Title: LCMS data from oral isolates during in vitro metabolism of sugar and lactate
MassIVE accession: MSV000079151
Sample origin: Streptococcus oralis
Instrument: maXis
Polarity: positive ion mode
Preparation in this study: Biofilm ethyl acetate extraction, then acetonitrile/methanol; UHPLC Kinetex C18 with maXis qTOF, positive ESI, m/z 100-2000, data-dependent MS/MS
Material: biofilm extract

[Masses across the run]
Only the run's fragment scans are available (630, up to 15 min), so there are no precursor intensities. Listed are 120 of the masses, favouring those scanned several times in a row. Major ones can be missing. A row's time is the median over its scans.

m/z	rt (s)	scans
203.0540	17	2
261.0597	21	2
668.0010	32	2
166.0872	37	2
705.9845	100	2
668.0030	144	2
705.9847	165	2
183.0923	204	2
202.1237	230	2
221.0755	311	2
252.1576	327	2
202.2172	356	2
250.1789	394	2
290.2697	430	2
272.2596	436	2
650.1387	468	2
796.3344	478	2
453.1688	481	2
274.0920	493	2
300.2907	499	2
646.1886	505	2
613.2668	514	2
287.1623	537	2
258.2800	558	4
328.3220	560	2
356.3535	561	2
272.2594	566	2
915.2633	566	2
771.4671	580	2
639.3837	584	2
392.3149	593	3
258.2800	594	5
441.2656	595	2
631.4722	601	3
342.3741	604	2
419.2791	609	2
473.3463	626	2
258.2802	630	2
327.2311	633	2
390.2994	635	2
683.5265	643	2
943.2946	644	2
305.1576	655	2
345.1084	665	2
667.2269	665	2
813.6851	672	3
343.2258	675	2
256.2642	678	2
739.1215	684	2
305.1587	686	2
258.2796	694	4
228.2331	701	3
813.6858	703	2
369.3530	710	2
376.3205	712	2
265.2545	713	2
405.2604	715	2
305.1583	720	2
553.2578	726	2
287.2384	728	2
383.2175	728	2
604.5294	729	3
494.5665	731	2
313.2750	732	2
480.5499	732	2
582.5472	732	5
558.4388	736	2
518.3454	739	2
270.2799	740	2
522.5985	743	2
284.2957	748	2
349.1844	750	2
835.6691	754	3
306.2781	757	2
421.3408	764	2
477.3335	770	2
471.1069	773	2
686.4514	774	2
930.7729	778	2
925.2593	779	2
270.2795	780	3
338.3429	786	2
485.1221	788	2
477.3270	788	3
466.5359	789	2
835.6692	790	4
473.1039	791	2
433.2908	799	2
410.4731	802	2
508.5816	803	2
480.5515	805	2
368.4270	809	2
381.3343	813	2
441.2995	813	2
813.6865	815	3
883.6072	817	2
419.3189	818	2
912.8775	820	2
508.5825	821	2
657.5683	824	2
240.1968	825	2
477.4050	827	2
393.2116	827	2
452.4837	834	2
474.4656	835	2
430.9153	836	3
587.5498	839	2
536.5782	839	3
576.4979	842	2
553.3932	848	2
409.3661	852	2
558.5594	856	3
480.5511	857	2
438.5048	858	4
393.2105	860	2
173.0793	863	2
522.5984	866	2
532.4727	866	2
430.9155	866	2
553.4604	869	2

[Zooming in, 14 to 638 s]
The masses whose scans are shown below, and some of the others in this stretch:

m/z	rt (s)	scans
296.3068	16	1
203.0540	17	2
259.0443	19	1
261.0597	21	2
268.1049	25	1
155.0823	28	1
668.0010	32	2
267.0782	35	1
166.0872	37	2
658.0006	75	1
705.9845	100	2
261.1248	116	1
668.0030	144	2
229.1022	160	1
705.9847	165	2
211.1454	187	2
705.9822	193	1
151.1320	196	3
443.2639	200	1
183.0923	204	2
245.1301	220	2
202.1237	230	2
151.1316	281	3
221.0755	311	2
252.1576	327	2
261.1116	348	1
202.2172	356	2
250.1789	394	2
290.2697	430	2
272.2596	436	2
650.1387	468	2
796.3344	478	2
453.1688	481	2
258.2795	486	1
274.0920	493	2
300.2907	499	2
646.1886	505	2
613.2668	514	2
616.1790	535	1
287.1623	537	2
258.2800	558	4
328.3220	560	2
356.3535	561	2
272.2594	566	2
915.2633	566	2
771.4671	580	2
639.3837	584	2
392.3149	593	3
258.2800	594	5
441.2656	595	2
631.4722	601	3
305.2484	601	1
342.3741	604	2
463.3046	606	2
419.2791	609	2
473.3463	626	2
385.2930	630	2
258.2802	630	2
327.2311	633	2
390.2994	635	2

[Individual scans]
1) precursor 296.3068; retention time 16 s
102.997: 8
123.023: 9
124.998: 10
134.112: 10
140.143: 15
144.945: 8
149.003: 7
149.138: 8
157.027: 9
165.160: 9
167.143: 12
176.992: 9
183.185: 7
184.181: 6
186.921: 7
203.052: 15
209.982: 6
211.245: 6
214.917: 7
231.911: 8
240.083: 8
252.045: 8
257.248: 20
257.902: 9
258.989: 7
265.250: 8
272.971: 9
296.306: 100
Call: Small ions: 140.143 C9H18N+.

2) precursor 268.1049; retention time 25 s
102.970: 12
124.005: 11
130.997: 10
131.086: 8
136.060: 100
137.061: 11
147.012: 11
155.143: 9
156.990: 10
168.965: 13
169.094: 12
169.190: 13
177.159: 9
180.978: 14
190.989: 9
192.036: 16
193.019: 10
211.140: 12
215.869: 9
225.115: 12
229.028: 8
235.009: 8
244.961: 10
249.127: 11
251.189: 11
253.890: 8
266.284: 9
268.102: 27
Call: Composition C10H14N5O4+; not identified further. A better scan would help confirm this.

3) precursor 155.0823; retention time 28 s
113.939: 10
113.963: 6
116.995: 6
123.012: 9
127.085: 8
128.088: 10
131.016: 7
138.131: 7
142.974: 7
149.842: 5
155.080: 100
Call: Composition C7H11N2O2+; not identified further. A better scan would help confirm this.

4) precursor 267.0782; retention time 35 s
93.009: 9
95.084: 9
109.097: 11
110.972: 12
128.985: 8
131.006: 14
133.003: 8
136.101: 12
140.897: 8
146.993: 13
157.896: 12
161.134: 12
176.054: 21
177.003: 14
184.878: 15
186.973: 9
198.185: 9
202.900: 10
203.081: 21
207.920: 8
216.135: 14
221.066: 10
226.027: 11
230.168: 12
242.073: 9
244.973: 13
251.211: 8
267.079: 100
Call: Tentative composition C10H16N2NaO3S+. A better scan would help confirm this.

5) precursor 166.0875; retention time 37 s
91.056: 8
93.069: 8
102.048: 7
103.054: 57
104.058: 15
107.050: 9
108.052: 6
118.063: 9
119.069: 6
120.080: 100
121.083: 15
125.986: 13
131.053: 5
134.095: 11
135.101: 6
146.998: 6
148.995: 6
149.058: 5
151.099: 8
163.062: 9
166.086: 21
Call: Ion C9H12NO2+, likely [M+H]+ of C9H11NO2; structure open. A better scan would help confirm this. Confidence 0.84.
Candidates, with the chance of each: Phenylalanine, NC(Cc1ccccc1)C(=O)O as [M+H]+ (8%); Cinnamic acid, O=C(O)C=Cc1ccccc1 as [M+NH4]+ (7%); something else (85%)
Assigned peaks: m/z 166.086 C9H12NO2+ precursor; m/z 149.058 C9H9O2+ loss of NH3; m/z 120.080 C8H10N+ loss of CH2O2; m/z 118.063 C8H8N+ loss of CH4O2; m/z 107.050 C7H7O+ loss of C2H5NO; m/z 103.054 C8H7+ loss of CH5NO2; m/z 93.069 C7H9+ loss of C2H3NO2; m/z 91.056 C7H7+ loss of C2H5NO2

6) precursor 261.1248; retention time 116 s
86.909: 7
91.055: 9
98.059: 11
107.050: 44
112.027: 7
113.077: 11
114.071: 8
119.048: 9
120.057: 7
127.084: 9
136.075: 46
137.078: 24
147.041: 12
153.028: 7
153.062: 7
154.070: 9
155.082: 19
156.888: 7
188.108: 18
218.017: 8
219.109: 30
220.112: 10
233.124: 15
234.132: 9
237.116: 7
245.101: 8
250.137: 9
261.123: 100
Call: [M+H]+ of C14H16N2O3; a weak lead is cyclo(tyrosyl-prolyl), O=C1NC(Cc2ccc(O)cc2)C(=O)N2CCCC12 or something close to it.

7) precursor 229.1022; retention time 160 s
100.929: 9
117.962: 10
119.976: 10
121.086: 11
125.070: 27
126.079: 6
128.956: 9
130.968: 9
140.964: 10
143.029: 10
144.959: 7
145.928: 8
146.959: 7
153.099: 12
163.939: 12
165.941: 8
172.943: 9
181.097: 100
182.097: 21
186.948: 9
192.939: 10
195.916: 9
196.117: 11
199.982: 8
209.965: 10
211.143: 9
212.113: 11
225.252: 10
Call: [M+H]+ of C10H16N2O2S; a weak lead is cyclo(methionylpropyl), CSCCC1NC(=O)C2CCCN2C1=O or something close to it. A better scan would help confirm this. Confidence 0.55.
Assigned peaks: m/z 181.097 C9H13N2O2+ loss of CH4S; m/z 125.070 C6H9N2O+

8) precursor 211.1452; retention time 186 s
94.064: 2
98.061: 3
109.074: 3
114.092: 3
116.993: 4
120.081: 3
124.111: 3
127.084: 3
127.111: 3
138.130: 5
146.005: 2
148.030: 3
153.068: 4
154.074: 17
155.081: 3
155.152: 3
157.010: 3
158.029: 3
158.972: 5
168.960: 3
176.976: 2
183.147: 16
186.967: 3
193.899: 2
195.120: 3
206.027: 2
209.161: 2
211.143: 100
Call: [M+H]+ of C11H18N2O2; a weak lead is Cyclo(proline-leucine), CC(C)CC1NC(=O)C2CCCN2C1=O or something close to it. Confidence 0.56. Likely class: Carboxylic acids and derivatives.
Assigned peaks: m/z 211.143 C11H19N2O2+ precursor; m/z 183.147 C10H19N2O+ loss of CO; m/z 155.152 C9H19N2+ loss of C2O2; m/z 155.081 C7H11N2O2+ loss of C4H8; m/z 127.111 C8H15O+ loss of C3H4N2O; m/z 127.084 C6H11N2O+ loss of C5H8O; m/z 124.111 C8H14N+ loss of C3H5NO2; m/z 120.081 C8H10N+ loss of C3H9NO2; m/z 114.092 C6H12NO+ loss of C5H7NO; m/z 109.074 C6H9N2+; m/z 98.061 C5H8NO+; m/z 94.064 C6H8N+

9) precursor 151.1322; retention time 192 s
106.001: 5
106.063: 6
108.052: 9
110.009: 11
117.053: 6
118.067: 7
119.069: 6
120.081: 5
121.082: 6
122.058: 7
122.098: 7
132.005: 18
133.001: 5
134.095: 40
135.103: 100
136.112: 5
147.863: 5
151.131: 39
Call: Unassigned.

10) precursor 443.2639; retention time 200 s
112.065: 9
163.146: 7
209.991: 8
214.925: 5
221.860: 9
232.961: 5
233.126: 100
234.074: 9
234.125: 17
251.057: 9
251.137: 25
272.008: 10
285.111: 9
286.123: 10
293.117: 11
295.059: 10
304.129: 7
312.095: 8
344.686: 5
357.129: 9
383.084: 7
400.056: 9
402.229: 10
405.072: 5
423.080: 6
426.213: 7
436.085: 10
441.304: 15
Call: Composition C22H36N4NaO4+; not identified further. A better scan would help confirm this. Confidence 0.95.
Assigned peaks: m/z 285.111 C15H18NaO4+

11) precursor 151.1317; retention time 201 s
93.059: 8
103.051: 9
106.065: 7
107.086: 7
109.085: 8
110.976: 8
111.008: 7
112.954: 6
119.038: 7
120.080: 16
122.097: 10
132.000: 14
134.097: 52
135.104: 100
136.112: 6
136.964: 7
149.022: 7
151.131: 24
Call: Not annotated.

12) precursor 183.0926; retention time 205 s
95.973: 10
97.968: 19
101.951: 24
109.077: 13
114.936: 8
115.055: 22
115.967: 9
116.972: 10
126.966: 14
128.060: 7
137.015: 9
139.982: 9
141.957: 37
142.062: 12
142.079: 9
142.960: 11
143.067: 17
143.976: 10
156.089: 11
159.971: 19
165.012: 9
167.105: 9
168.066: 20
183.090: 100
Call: Composition C12H11N2+; not identified further. A better scan would help confirm this. Some main peaks are unassigned, so the spectrum may be mixed.

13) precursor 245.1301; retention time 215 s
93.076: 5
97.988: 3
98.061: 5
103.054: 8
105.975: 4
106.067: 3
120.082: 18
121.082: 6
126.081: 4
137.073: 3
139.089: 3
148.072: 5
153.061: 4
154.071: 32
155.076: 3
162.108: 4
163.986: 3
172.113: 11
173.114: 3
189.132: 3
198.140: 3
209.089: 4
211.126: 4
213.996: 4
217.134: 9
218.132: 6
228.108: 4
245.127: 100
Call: Composition C14H17N2O2+; not identified further.

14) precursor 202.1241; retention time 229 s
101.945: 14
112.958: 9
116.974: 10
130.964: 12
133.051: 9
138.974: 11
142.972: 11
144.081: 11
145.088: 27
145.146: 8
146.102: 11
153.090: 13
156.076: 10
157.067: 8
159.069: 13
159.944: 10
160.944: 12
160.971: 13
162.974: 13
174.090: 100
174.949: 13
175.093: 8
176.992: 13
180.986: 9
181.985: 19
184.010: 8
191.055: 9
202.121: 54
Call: Ion C13H16NO+, likely [M+H]+ of C13H15NO; structure open.

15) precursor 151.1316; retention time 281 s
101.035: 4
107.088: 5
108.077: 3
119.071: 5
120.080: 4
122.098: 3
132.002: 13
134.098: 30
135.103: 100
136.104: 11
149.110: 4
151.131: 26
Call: Tentative composition C10H16N+. The selected precursor is its M+1 isotope peak. Confidence 0.88.

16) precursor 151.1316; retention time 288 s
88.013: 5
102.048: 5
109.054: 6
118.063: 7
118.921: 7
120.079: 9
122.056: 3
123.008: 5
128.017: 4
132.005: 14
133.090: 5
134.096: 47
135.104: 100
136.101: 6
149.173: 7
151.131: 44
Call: Tentative composition C10H16N+. The selected precursor is its M+1 isotope peak. Confidence 0.50.

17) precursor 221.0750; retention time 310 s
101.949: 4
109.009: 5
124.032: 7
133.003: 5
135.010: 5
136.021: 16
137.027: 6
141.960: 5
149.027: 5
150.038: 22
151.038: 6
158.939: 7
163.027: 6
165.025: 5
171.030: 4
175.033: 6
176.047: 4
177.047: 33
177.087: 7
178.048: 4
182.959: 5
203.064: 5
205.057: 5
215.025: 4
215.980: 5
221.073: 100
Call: [M+H]+ of C11H12N2OS, probably 2-(4-Morpholinyl)benzothiazole, c1ccc2sc(N3CCOCC3)nc2c1. Confidence 0.80. Likely class: Benzothiazoles.
Candidates for C11H12N2OS [M+H]+, with the chance of each: 2-(4-Morpholinyl)benzothiazole, c1ccc2sc(N3CCOCC3)nc2c1 (80%); something else (20%)
Assigned peaks: m/z 221.073 C11H13N2OS+ precursor; m/z 203.064 C11H11N2S+ loss of H2O; m/z 177.047 C9H9N2S+ loss of C2H4O; m/z 175.033 C9H7N2S+ loss of C2H6O; m/z 150.038 C8H8NS+ loss of C3H5NO; m/z 136.021 C7H6NS+ (*c1nc2ccccc2s1); m/z 109.009 C6H5S+

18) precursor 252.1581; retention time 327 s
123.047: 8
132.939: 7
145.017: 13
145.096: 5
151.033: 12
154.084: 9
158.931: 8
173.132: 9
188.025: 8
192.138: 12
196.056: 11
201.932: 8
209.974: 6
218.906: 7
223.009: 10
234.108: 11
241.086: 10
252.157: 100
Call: Composition C12H23NNaO3+; not identified further. This ion alone may not settle the call.

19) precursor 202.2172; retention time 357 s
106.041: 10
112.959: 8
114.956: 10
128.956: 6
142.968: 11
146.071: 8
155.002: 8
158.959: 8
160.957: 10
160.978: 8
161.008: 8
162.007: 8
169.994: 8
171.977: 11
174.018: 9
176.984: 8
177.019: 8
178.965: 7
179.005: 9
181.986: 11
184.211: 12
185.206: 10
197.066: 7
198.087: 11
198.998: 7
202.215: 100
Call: Tentative composition C12H28NO+. A better scan would help confirm this.

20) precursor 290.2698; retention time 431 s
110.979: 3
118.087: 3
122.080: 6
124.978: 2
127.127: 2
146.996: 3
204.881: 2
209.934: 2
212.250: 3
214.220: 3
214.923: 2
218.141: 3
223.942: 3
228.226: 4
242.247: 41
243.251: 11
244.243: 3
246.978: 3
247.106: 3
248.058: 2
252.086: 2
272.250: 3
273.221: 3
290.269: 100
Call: Tentative composition C16H36NO3+. A better scan would help confirm this. Confidence 0.78.
Assigned peaks: m/z 290.269 C16H36NO3+ precursor; m/z 242.247 C15H32NO+ loss of CH4O2; m/z 122.080 C4H12NO3+; m/z 118.087 C5H12NO2+

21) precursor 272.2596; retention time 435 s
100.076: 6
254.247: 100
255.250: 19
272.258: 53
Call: Ion C16H34NO2+, likely [M+H]+ of C16H33NO2; structure open. A better scan would help confirm this. Confidence 0.92.
Assigned peaks: m/z 272.258 C16H34NO2+ precursor; m/z 254.247 C16H32NO+ loss of H2O; m/z 100.076 C5H10NO+

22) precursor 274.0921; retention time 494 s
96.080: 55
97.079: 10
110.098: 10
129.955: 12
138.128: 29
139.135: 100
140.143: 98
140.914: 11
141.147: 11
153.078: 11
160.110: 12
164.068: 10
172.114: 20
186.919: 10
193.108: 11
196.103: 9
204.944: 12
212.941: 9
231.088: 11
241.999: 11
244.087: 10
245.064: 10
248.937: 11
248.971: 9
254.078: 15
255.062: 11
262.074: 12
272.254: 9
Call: Small ions: 138.128 C9H16N+, 110.098 C7H12N+. Tentative formulas, best first: C12H20NO2S2+ 0.15.

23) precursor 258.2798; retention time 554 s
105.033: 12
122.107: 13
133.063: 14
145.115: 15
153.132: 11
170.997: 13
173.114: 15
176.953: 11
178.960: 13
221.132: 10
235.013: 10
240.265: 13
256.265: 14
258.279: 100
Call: Tentative composition C16H36NO+. A better scan would help confirm this.

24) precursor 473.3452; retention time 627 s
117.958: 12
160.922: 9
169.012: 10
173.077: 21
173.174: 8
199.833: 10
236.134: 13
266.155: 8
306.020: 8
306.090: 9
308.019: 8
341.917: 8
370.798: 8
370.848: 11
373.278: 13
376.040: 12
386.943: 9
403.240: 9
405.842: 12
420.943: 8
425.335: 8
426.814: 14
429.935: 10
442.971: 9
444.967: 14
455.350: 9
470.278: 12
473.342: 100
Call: Losses from the precursor: CH4S to 425.335. Small ions: 173.174 C8H21N4+.

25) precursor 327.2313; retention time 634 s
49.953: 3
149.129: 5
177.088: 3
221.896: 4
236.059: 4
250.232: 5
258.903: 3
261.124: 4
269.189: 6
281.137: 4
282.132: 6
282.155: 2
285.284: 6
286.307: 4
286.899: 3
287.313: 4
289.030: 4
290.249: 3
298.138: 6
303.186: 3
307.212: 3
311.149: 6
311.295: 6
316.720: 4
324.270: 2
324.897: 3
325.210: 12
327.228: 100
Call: Composition C20H32NaO2+; not identified further. This ion alone may not settle the call.

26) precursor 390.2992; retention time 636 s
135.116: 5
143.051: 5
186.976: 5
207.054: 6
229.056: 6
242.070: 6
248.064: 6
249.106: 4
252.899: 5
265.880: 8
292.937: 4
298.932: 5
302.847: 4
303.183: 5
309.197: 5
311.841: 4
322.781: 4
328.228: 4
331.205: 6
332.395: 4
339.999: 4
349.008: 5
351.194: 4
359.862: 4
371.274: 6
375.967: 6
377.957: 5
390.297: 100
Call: Tentative composition C22H41NNaO3+. This ion alone may not settle the call.

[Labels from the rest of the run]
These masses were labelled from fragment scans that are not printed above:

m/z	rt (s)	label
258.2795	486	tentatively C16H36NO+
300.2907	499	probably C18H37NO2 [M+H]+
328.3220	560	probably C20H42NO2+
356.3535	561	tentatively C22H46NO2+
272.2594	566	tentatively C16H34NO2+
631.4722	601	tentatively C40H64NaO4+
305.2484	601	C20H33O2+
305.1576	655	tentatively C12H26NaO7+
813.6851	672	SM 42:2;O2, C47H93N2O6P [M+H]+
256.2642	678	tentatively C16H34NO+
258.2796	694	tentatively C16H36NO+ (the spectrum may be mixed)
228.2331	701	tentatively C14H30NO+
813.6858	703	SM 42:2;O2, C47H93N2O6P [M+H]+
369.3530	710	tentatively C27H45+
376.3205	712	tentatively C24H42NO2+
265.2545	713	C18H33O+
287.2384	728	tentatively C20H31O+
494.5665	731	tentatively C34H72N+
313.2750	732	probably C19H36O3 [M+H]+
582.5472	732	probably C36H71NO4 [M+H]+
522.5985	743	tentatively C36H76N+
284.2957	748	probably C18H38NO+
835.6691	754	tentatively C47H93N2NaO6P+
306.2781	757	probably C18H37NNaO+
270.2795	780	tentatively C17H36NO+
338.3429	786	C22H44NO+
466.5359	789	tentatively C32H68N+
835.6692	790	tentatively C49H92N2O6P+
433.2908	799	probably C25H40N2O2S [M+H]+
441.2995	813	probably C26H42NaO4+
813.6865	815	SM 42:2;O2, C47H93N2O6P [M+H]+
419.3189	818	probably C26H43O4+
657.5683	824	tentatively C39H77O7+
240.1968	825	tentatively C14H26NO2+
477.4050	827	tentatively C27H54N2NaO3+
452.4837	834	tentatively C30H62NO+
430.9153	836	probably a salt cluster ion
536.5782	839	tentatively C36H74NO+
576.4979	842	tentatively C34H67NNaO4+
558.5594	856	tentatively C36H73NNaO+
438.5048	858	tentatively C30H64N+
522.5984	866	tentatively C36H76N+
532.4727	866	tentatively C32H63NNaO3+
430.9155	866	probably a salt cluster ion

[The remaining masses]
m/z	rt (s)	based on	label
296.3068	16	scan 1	unlabelled
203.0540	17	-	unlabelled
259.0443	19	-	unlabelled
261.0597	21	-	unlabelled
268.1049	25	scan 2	probably C10H14N5O4+
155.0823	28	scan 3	probably C7H11N2O2+
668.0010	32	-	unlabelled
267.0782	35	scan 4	tentatively C10H16N2NaO3S+
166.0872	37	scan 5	probably C9H11NO2 [M+H]+
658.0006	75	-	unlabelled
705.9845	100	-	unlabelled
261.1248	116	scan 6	tentatively cyclo(tyrosyl-prolyl) or an isomer, C14H16N2O3 [M+H]+
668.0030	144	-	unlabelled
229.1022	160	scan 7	tentatively cyclo(methionylpropyl) or an isomer, C10H16N2O2S [M+H]+
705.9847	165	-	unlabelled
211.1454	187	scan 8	tentatively Cyclo(proline-leucine) or an isomer, C11H18N2O2 [M+H]+
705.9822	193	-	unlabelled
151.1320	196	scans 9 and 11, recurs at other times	unlabelled (perhaps background, or a peak's tail)
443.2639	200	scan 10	probably C22H36N4NaO4+
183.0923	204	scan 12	probably C12H11N2+ (the spectrum may be mixed)
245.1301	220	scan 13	probably C14H17N2O2+
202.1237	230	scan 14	probably C13H15NO [M+H]+
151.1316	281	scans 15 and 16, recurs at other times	perhaps an isotope peak of C10H16N+ (perhaps background, or a peak's tail)
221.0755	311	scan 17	likely 2-(4-Morpholinyl)benzothiazole, C11H12N2OS [M+H]+, usually a lab contaminant
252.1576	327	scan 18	probably C12H23NNaO3+
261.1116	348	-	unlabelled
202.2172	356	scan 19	tentatively C12H28NO+
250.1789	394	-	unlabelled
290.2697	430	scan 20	tentatively C16H36NO3+
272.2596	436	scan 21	probably C16H33NO2 [M+H]+
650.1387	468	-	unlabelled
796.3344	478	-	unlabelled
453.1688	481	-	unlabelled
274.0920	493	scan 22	unlabelled
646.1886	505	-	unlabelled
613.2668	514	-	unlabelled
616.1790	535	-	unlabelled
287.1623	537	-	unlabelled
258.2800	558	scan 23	tentatively C16H36NO+
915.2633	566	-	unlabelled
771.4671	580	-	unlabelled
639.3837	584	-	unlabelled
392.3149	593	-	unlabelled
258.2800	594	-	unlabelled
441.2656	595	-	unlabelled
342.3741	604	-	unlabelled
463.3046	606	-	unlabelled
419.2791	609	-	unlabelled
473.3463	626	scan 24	unlabelled
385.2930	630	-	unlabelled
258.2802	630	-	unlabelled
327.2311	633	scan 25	probably C20H32NaO2+
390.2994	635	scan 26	tentatively C22H41NNaO3+
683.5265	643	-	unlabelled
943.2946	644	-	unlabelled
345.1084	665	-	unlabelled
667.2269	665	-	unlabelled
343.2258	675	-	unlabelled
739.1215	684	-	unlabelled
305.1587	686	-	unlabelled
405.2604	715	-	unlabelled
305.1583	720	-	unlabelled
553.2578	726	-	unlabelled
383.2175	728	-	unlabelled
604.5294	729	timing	probably [M+Na]+ of the molecule that gives 582.5472 (C36H71NO4)
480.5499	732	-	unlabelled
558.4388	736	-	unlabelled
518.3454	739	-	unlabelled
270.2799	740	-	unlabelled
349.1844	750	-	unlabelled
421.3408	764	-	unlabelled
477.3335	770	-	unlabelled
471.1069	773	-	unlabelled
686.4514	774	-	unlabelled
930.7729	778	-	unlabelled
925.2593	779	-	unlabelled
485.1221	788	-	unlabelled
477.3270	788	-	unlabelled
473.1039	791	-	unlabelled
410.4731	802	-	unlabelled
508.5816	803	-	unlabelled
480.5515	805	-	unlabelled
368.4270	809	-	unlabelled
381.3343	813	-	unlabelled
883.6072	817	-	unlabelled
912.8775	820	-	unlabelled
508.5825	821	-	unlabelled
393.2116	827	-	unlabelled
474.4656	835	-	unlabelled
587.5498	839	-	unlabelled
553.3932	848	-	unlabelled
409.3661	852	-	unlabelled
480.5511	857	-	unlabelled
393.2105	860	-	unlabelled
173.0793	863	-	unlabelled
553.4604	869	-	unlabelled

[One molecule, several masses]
- At 732 s, 2 masses probably come from one molecule, C36H71NO4: 582.5472 [M+H]+ and 604.5294 [M+Na]+.